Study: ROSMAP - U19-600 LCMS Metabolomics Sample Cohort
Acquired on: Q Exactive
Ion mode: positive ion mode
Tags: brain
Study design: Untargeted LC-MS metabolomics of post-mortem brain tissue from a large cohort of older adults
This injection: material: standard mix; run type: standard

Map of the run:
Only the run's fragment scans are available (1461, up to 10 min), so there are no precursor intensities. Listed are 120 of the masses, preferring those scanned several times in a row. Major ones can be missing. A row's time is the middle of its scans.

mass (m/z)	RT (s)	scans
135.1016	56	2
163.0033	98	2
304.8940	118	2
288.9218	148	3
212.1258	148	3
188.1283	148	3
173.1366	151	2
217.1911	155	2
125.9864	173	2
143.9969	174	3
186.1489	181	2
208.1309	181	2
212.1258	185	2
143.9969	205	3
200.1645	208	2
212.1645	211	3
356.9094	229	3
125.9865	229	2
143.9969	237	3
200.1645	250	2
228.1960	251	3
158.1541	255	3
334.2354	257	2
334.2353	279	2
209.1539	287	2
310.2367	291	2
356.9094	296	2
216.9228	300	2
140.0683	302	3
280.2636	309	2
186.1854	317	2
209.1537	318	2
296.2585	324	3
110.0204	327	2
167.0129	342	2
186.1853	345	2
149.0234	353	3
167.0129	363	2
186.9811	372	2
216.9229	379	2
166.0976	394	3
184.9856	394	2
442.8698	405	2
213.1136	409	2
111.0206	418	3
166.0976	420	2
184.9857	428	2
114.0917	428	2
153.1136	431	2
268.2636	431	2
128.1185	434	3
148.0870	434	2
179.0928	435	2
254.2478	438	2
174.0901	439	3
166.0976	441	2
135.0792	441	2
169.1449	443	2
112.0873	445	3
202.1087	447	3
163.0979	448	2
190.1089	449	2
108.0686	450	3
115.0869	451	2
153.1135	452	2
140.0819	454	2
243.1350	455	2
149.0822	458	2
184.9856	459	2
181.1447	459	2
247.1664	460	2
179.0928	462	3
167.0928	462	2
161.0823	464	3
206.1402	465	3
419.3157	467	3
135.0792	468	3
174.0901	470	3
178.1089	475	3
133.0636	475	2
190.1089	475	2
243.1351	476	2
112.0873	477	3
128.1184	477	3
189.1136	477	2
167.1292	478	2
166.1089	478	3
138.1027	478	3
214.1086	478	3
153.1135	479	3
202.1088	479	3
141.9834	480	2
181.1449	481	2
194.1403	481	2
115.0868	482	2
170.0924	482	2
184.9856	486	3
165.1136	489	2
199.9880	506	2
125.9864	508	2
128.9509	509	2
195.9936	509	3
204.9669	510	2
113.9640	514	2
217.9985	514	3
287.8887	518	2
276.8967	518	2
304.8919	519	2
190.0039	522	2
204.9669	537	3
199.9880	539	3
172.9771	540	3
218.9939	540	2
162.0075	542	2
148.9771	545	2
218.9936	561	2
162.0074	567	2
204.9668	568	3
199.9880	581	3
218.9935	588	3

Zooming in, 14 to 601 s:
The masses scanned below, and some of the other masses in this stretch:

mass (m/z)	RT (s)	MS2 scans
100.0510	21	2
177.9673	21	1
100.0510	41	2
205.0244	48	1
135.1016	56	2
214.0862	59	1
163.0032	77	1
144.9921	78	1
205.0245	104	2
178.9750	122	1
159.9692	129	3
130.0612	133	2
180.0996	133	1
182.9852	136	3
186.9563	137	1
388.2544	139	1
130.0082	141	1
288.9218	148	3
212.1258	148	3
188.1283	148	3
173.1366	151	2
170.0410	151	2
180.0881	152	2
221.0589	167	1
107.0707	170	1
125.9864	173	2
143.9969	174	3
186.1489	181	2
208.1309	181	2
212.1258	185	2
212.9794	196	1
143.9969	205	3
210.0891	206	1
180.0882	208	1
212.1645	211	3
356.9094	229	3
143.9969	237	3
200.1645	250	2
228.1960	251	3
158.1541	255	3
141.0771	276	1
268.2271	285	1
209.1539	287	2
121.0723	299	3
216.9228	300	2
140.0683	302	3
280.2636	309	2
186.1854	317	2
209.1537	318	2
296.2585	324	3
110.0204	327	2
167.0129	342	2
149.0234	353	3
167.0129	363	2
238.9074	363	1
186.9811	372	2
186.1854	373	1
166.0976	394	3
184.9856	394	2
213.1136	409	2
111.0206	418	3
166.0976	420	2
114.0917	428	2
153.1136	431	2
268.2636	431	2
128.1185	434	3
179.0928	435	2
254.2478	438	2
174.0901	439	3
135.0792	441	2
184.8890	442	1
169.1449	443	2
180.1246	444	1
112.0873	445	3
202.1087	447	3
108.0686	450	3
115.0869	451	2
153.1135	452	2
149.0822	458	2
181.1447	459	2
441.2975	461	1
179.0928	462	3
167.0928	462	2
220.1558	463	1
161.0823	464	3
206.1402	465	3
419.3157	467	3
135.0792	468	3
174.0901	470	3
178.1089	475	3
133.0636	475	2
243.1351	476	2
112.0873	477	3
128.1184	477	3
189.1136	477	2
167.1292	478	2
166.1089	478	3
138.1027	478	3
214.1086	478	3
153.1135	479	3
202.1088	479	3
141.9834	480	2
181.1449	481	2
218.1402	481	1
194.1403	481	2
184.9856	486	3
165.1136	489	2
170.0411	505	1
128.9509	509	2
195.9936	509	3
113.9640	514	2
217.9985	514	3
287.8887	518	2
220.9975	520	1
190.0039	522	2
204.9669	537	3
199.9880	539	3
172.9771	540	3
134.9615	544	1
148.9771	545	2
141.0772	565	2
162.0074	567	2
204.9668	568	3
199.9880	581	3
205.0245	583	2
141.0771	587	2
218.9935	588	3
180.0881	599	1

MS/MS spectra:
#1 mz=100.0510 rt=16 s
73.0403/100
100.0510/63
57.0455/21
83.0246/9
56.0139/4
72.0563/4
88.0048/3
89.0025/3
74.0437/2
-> C3H6N3O+; most likely C3H5N3O as [M+H]+. No structure assigned.
Peak formulas, by exact mass:
56.0139 C2H2NO+ (loss of CH4N2)
57.0455 C2H5N2+ (loss of HNCO)
73.0403 C2H5N2O+ (loss of HCN)
83.0246 C3H3N2O+ (loss of NH3)
100.0510 precursor
Candidates for C3H5N3O [M+H]+, with the chance of each:
cyanomethylurea, N#CCNC(N)=O: 0.16
5-amino-1H-imidazol-4-ol, Nc1[nH]cnc1O: 0.07
N=C1OC(=N)C1N (in silico): 0.06
4-amino-1,3-dihydroimidazol-2-one, Nc1c[nH]c(=O)[nH]1: 0.05
2,5-dihydro-1H-1,3,5-triazin-6-one, O=C1NC=NCN1: 0.05
none of these: 0.61

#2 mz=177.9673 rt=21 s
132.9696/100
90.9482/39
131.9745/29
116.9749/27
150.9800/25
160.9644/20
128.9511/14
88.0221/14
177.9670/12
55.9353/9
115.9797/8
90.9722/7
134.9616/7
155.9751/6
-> Likely inorganic or metal-containing ion.

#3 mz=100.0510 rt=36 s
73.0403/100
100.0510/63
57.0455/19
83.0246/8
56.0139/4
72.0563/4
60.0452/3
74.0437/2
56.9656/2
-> C3H6N3O+; most likely C3H5N3O as [M+H]+. No structure assigned.
Peak formulas, by exact mass:
56.0139 C2H2NO+ (loss of CH4N2)
57.0455 C2H5N2+ (loss of HNCO)
73.0403 C2H5N2O+ (loss of HCN)
83.0246 C3H3N2O+ (loss of NH3)
100.0510 precursor
Candidates for C3H5N3O [M+H]+, with the chance of each:
cyanomethylurea, N#CCNC(N)=O: 0.16
5-amino-1H-imidazol-4-ol, Nc1[nH]cnc1O: 0.07
N=C1OC(=N)C1N (in silico): 0.06
4-amino-1,3-dihydroimidazol-2-one, Nc1c[nH]c(=O)[nH]1: 0.05
2,5-dihydro-1H-1,3,5-triazin-6-one, O=C1NC=NCN1: 0.05
none of these: 0.61

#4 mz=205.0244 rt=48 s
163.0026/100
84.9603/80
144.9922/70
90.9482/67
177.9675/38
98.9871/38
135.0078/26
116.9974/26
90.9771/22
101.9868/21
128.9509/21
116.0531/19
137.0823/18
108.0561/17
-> Likely inorganic or metal-containing ion.

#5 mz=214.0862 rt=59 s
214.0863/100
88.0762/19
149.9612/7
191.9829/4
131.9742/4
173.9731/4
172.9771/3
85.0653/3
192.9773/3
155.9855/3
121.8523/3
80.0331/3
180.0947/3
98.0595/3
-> Small ions: 88.0762 C4H10NO+, 85.0653 C5H9O+.

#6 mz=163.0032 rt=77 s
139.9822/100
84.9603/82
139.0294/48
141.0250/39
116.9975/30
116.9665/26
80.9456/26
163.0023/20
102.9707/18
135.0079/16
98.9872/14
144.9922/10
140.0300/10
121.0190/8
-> Likely inorganic or metal-containing ion.

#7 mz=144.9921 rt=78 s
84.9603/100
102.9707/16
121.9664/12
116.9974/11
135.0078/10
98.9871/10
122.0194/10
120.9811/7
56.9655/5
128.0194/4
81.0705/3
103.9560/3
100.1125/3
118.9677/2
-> Likely inorganic or metal-containing ion.

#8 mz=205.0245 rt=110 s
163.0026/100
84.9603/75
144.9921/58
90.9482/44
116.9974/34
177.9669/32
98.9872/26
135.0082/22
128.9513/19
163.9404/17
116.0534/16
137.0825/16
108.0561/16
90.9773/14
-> Likely inorganic or metal-containing ion.

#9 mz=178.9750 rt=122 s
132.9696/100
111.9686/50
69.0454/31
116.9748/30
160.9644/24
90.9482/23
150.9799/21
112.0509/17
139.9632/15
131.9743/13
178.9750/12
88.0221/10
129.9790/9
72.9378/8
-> Likely inorganic or metal-containing ion.

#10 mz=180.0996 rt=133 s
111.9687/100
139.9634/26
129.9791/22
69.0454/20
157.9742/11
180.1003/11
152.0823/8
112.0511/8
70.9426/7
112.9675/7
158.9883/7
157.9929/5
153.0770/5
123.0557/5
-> Tentative composition C8H15NNaO2+. This ion alone may not settle the call. Much of the strong signal is not assigned to this ion.

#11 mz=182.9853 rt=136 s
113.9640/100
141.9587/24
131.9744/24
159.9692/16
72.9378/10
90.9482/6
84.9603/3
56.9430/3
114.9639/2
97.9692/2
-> Likely inorganic or metal-containing ion.

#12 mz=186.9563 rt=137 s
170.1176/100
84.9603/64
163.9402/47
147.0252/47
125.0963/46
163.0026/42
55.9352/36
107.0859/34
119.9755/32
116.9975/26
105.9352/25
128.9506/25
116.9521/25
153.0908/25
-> Likely inorganic or metal-containing ion.

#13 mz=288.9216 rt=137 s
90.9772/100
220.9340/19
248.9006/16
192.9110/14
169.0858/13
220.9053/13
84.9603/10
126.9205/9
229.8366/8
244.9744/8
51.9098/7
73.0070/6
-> Likely inorganic or metal-containing ion.

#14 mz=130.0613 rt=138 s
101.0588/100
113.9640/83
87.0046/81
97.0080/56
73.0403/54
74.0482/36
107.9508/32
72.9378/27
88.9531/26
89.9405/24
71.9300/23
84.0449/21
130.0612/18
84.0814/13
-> Small ions: 84.0449 C4H6NO+. Commonly read as 84.0449 (glutamate or glutamine fragment), though other structures fit.

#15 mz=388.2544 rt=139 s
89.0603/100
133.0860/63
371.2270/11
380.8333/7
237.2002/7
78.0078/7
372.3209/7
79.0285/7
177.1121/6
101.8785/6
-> [M+NH4]+ of C16H34O9, probably Octaethylene glycol, OCCOCCOCCOCCOCCOCCOCCOCCO.
Peak formulas, by exact mass:
89.0603 C4H9O2+
133.0860 C6H13O3+
177.1121 C8H17O4+
Candidates for C16H34O9 [M+NH4]+, with the chance of each:
Octaethylene glycol, OCCOCCOCCOCCOCCOCCOCCOCCO: 0.89
none of these: 0.11

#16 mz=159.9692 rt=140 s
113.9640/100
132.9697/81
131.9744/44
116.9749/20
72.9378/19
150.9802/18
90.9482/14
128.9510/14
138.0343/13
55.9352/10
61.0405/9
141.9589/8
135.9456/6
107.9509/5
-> Likely inorganic or metal-containing ion.

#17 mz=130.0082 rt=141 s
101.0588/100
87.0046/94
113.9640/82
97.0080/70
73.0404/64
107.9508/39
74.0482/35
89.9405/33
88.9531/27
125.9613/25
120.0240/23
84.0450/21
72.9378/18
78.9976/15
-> Not annotated.

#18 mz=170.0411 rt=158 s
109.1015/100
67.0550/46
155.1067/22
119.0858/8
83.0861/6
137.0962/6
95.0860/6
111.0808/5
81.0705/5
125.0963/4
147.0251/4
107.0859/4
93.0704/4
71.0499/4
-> No confident match or formula.

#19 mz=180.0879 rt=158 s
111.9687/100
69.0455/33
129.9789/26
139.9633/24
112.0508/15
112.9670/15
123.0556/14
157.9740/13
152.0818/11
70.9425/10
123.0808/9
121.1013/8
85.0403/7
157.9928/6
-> Small ions: 152.0818 C7H10N3O+, 123.0808 C8H11O+, 123.0556 C6H7N2O+, 112.0508 C4H6N3O+, 85.0403 C3H5N2O+.

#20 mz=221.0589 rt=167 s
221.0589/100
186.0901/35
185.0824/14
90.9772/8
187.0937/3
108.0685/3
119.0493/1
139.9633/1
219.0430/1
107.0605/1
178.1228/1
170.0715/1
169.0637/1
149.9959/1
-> C10H10ClN4+; most likely C10H9ClN4 as [M+H]+. No structure assigned.
Peak formulas, by exact mass:
185.0824 C10H9N4+ (loss of HCl)
186.0901 C10H10N4+•
221.0589 precursor
Candidates for C10H9ClN4 [M+H]+, with the chance of each:
4-N-(5-chloropyrimidin-2-yl)benzene-1,4-diamine, Nc1ccc(Nc2ncc(Cl)cn2)cc1: 0.27
Nc1ccc(Nc2nccc(Cl)n2)cc1 (in silico): 0.12
4-N-(6-chloropyridazin-3-yl)benzene-1,4-diamine, Nc1ccc(Nc2ccc(Cl)nn2)cc1: 0.03
none of these: 0.58

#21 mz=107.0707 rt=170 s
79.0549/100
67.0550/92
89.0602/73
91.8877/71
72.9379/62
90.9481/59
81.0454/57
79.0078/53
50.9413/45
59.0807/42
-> The ion is C4H11O3+. A better scan would help confirm this. Much of the strong signal is not assigned to this ion.

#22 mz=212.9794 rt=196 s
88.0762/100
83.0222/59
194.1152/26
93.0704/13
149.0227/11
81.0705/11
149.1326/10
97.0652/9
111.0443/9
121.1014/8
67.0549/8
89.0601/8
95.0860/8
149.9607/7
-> Unassigned.

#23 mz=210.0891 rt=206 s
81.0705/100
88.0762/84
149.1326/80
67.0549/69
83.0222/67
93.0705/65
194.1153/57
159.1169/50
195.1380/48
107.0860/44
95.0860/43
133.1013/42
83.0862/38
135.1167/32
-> The ion is C9H17KNO2+. This ion alone may not settle the call.
Peak formulas, by exact mass:
67.0549 C5H7+
81.0705 C6H9+
83.0862 C6H11+
88.0762 C4H10NO+
93.0705 C7H9+
95.0860 C7H11+
107.0860 C8H11+

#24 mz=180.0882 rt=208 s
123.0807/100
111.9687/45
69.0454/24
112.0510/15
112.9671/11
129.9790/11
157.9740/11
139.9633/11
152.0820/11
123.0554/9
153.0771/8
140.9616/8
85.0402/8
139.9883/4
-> Small ions: 153.0771 C6H9N4O+, 152.0820 C7H10N3O+, 123.0807 C8H11O+, 123.0554 C6H7N2O+, 112.0510 C4H6N3O+, 85.0402 C3H5N2O+.

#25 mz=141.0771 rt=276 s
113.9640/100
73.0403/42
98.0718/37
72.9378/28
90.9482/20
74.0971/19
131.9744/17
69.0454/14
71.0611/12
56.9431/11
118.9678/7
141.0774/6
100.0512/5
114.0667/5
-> Tentative composition C5H9N4O+. Much of the strong signal is not assigned to this ion.

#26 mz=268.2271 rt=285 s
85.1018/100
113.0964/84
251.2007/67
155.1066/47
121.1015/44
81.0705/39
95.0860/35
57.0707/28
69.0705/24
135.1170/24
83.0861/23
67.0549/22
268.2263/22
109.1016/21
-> C16H30NO2+; most likely C16H26O2 as [M+NH4]+. No structure assigned.
Peak formulas, by exact mass:
57.0707 C4H9+
67.0549 C5H7+
69.0705 C5H9+
81.0705 C6H9+
83.0861 C6H11+
85.1018 C6H13+
95.0860 C7H11+
109.1016 C8H13+
113.0964 C7H13O+
121.1015 C9H13+
135.1170 C10H15+
155.1066 C9H15O2+
251.2007 C16H27O2+ (loss of NH3)
268.2263 precursor

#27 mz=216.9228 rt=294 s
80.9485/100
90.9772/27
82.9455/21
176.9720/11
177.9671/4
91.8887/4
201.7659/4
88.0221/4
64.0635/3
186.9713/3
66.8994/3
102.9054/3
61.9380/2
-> Probably not a sample metabolite as such: salt cluster ion, C2O2ClF3Na3+.

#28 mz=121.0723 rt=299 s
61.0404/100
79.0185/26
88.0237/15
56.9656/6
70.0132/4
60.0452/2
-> Tentative composition C2H9N4O2+.

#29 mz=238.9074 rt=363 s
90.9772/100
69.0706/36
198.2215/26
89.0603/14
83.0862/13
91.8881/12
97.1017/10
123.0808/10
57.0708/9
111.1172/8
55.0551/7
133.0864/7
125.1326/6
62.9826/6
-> No confident match or formula.

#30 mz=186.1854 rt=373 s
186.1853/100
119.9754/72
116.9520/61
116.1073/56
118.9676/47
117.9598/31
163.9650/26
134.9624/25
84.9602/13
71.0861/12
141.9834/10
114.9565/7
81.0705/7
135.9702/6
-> C11H24NO+; most likely C11H23NO as [M+H]+. No structure assigned. Much of the strong signal is not assigned to this ion.

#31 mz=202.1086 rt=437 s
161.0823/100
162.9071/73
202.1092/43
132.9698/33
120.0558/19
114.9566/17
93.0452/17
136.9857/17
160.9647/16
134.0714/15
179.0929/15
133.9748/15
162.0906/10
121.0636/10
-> Tentative composition C10H12N5+.

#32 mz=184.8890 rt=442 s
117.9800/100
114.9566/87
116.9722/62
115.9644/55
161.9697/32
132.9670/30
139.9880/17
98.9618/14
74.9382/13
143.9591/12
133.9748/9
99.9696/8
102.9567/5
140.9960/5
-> Likely inorganic or metal-containing ion.

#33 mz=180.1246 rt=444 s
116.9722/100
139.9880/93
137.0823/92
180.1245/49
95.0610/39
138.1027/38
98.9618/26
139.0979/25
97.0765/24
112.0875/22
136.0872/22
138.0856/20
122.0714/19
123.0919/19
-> The ion is C8H14N5+.
Peak formulas, by exact mass:
95.0610 C5H7N2+ (loss of C3H7N3)
97.0765 C5H9N2+ (loss of C3H5N3)
112.0875 C5H10N3+ (loss of C3H4N2)
122.0714 C6H8N3+ (loss of C2H6N2)
123.0919 C7H11N2+ (loss of CH3N3)
136.0872 C7H10N3+ (loss of CH4N2)
137.0823 C6H9N4+ (loss of C2H5N)
138.1027 C7H12N3+ (loss of CH2N2)
139.0979 C6H11N4+ (loss of C2H3N)
180.1245 precursor

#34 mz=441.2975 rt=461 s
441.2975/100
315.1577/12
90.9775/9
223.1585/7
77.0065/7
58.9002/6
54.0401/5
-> Tentative composition C26H42NaO4+. A better scan would help confirm this.

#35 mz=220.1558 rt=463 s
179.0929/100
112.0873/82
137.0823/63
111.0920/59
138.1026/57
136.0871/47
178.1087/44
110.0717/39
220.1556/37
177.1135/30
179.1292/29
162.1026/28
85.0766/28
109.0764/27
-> Tentative composition C11H18N5+.
Peak formulas, by exact mass:
85.0766 C4H9N2+
109.0764 C6H9N2+
110.0717 C5H8N3+
111.0920 C6H11N2+
112.0873 C5H10N3+
136.0871 C7H10N3+ (loss of C4H8N2)
137.0823 C6H9N4+ (loss of C5H9N)
138.1026 C7H12N3+ (loss of C4H6N2)
162.1026 C9H12N3+ (loss of C2H6N2)
178.1087 C8H12N5+ (loss of C3H6)
179.1292 C9H15N4+ (loss of C2H3N)
220.1556 precursor

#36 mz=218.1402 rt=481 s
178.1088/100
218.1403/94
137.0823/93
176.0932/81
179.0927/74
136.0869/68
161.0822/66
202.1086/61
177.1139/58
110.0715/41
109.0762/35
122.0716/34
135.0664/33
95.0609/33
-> Tentative composition C11H16N5+. This ion alone may not settle the call.
Peak formulas, by exact mass:
95.0609 C5H7N2+
109.0762 C6H9N2+
110.0715 C5H8N3+
122.0716 C6H8N3+ (loss of C5H8N2)
135.0664 C6H7N4+ (loss of C5H9N)
136.0869 C7H10N3+ (loss of C4H6N2)
137.0823 C6H9N4+ (loss of C5H7N)
161.0822 C8H9N4+ (loss of C3H7N)
176.0932 C8H10N5+ (loss of C3H6)
178.1088 C8H12N5+ (loss of C3H4)
202.1086 C10H12N5+ (loss of CH4)
218.1403 precursor

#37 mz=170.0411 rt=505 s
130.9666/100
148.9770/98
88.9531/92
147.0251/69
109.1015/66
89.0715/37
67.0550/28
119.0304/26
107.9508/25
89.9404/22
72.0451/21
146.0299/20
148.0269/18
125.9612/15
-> Unknown.

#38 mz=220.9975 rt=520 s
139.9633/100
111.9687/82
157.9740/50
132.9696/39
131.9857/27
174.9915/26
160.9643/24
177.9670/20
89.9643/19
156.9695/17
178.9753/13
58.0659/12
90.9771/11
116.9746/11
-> Likely inorganic or metal-containing ion.

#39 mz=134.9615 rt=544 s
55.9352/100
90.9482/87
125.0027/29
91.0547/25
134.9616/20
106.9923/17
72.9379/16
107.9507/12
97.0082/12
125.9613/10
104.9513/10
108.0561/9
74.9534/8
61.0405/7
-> Probably not a sample metabolite as such: iron adduct ion, FeCH5NO3+.

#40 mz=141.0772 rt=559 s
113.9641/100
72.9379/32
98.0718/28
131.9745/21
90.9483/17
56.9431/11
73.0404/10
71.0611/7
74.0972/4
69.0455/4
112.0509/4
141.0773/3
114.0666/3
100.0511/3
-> Tentative composition C5H9N4O+. Much of the strong signal is not assigned to this ion.

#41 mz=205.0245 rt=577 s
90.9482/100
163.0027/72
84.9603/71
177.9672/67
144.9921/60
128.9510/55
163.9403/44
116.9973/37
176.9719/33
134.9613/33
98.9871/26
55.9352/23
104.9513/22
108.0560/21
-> Likely inorganic or metal-containing ion.

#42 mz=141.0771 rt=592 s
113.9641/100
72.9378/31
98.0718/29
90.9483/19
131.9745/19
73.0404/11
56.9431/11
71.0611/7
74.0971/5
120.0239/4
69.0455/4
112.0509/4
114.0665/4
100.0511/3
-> Tentative composition C5H9N4O+. Much of the strong signal is not assigned to this ion.

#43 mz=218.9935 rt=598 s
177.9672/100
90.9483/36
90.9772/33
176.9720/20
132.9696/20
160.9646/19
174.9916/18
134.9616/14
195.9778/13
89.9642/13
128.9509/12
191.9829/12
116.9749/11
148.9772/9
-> Likely inorganic or metal-containing ion.

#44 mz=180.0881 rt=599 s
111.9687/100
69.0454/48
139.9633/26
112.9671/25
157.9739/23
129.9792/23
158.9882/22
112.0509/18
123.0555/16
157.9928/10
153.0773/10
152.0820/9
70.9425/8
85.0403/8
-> Losses from the precursor: HCN to 153.0773. Small ions: 153.0773 C6H9N4O+, 152.0820 C7H10N3O+, 123.0555 C6H7N2O+, 112.0509 C4H6N3O+, 85.0403 C3H5N2O+.

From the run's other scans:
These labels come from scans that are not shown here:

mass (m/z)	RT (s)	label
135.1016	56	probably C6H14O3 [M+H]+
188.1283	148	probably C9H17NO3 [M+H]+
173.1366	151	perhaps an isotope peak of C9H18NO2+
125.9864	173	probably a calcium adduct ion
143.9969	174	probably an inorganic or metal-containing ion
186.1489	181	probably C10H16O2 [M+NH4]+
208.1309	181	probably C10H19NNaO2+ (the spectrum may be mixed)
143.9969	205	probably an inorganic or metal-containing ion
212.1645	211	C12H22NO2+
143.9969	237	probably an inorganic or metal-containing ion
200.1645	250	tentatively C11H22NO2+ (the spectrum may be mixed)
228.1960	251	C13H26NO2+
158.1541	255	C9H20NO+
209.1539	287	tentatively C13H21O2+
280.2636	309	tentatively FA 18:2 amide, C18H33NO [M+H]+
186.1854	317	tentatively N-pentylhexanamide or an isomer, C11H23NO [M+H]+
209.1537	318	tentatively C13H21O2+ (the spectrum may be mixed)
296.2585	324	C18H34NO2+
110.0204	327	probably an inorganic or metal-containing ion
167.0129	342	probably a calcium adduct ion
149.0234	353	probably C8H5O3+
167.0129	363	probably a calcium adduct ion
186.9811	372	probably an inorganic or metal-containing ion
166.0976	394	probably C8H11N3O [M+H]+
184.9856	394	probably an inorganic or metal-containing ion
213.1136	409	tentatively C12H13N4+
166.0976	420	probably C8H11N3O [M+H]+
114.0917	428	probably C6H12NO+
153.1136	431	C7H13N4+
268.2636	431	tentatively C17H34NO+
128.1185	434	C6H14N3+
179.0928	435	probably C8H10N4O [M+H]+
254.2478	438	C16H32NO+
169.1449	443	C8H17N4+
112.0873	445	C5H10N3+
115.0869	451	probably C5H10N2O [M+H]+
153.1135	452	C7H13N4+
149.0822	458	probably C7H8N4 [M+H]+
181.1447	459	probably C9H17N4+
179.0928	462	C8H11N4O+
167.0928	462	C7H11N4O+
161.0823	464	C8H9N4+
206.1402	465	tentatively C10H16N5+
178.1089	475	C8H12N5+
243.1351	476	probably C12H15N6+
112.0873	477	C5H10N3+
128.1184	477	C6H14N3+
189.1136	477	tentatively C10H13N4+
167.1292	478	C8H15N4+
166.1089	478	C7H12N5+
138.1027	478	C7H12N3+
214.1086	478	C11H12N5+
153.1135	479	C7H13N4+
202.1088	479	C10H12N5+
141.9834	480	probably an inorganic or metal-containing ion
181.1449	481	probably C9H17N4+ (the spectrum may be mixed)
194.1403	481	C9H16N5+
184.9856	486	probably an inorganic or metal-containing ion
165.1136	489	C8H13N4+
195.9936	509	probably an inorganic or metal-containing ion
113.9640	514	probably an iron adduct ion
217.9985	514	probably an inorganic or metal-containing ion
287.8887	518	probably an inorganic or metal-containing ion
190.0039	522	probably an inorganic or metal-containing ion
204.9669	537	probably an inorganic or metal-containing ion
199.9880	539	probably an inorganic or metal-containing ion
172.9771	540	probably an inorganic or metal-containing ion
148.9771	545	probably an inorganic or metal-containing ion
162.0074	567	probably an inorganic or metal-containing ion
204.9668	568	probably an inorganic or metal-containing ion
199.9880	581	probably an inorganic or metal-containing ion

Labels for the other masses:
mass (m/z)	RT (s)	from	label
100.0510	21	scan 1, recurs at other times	probably C3H5N3O [M+H]+ (perhaps background, or a peak's tail)
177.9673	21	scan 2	probably an inorganic or metal-containing ion
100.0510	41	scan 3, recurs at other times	probably C3H5N3O [M+H]+ (perhaps background, or a peak's tail)
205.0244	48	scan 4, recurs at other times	probably an inorganic or metal-containing ion (perhaps background, or a peak's tail)
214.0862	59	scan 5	unknown
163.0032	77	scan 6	probably an inorganic or metal-containing ion
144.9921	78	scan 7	probably an inorganic or metal-containing ion
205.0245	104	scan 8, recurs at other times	probably an inorganic or metal-containing ion (perhaps background, or a peak's tail)
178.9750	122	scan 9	probably an inorganic or metal-containing ion
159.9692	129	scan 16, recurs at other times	probably an inorganic or metal-containing ion (perhaps background, or a peak's tail)
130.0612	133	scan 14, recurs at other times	unknown (perhaps background, or a peak's tail)
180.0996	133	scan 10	tentatively C8H15NNaO2+ (the spectrum may be mixed)
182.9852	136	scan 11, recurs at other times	probably an inorganic or metal-containing ion (perhaps background, or a peak's tail)
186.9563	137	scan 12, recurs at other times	probably an inorganic or metal-containing ion (perhaps background, or a peak's tail)
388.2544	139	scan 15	likely Octaethylene glycol, C16H34O9 [M+NH4]+, usually a lab contaminant
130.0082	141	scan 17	unknown
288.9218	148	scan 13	probably an inorganic or metal-containing ion
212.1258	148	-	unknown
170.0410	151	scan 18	unknown
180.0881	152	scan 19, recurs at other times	unknown (perhaps background, or a peak's tail)
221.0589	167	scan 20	probably C10H9ClN4 [M+H]+
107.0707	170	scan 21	probably C4H11O3+ (the spectrum may be mixed)
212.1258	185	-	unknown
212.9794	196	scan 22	unknown
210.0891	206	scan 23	probably C9H17KNO2+
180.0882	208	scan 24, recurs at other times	unknown (perhaps background, or a peak's tail)
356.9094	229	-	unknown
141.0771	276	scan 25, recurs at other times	tentatively C5H9N4O+ (the spectrum may be mixed) (perhaps background, or a peak's tail)
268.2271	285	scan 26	probably C16H26O2 [M+NH4]+
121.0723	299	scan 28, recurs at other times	tentatively C2H9N4O2+ (perhaps background, or a peak's tail)
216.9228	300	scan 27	probably a salt cluster ion
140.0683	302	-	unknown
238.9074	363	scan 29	unknown
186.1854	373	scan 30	probably C11H23NO [M+H]+ (the spectrum may be mixed)
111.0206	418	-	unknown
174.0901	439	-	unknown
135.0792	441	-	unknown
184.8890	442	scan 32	probably an inorganic or metal-containing ion
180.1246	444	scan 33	C8H14N5+
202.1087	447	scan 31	tentatively C10H12N5+
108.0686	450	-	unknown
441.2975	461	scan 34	tentatively C26H42NaO4+
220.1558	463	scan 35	tentatively C11H18N5+
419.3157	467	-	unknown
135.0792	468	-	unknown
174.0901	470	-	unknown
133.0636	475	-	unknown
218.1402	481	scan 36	tentatively C11H16N5+
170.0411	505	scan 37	unknown
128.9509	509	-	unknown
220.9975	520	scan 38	probably an inorganic or metal-containing ion
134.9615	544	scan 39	probably an iron adduct ion
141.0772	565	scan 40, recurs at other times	tentatively C5H9N4O+ (the spectrum may be mixed) (perhaps background, or a peak's tail)
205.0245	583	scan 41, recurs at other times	probably an inorganic or metal-containing ion (perhaps background, or a peak's tail)
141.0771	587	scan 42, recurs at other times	tentatively C5H9N4O+ (the spectrum may be mixed) (perhaps background, or a peak's tail)
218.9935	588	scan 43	probably an inorganic or metal-containing ion
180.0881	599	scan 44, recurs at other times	unknown (perhaps background, or a peak's tail)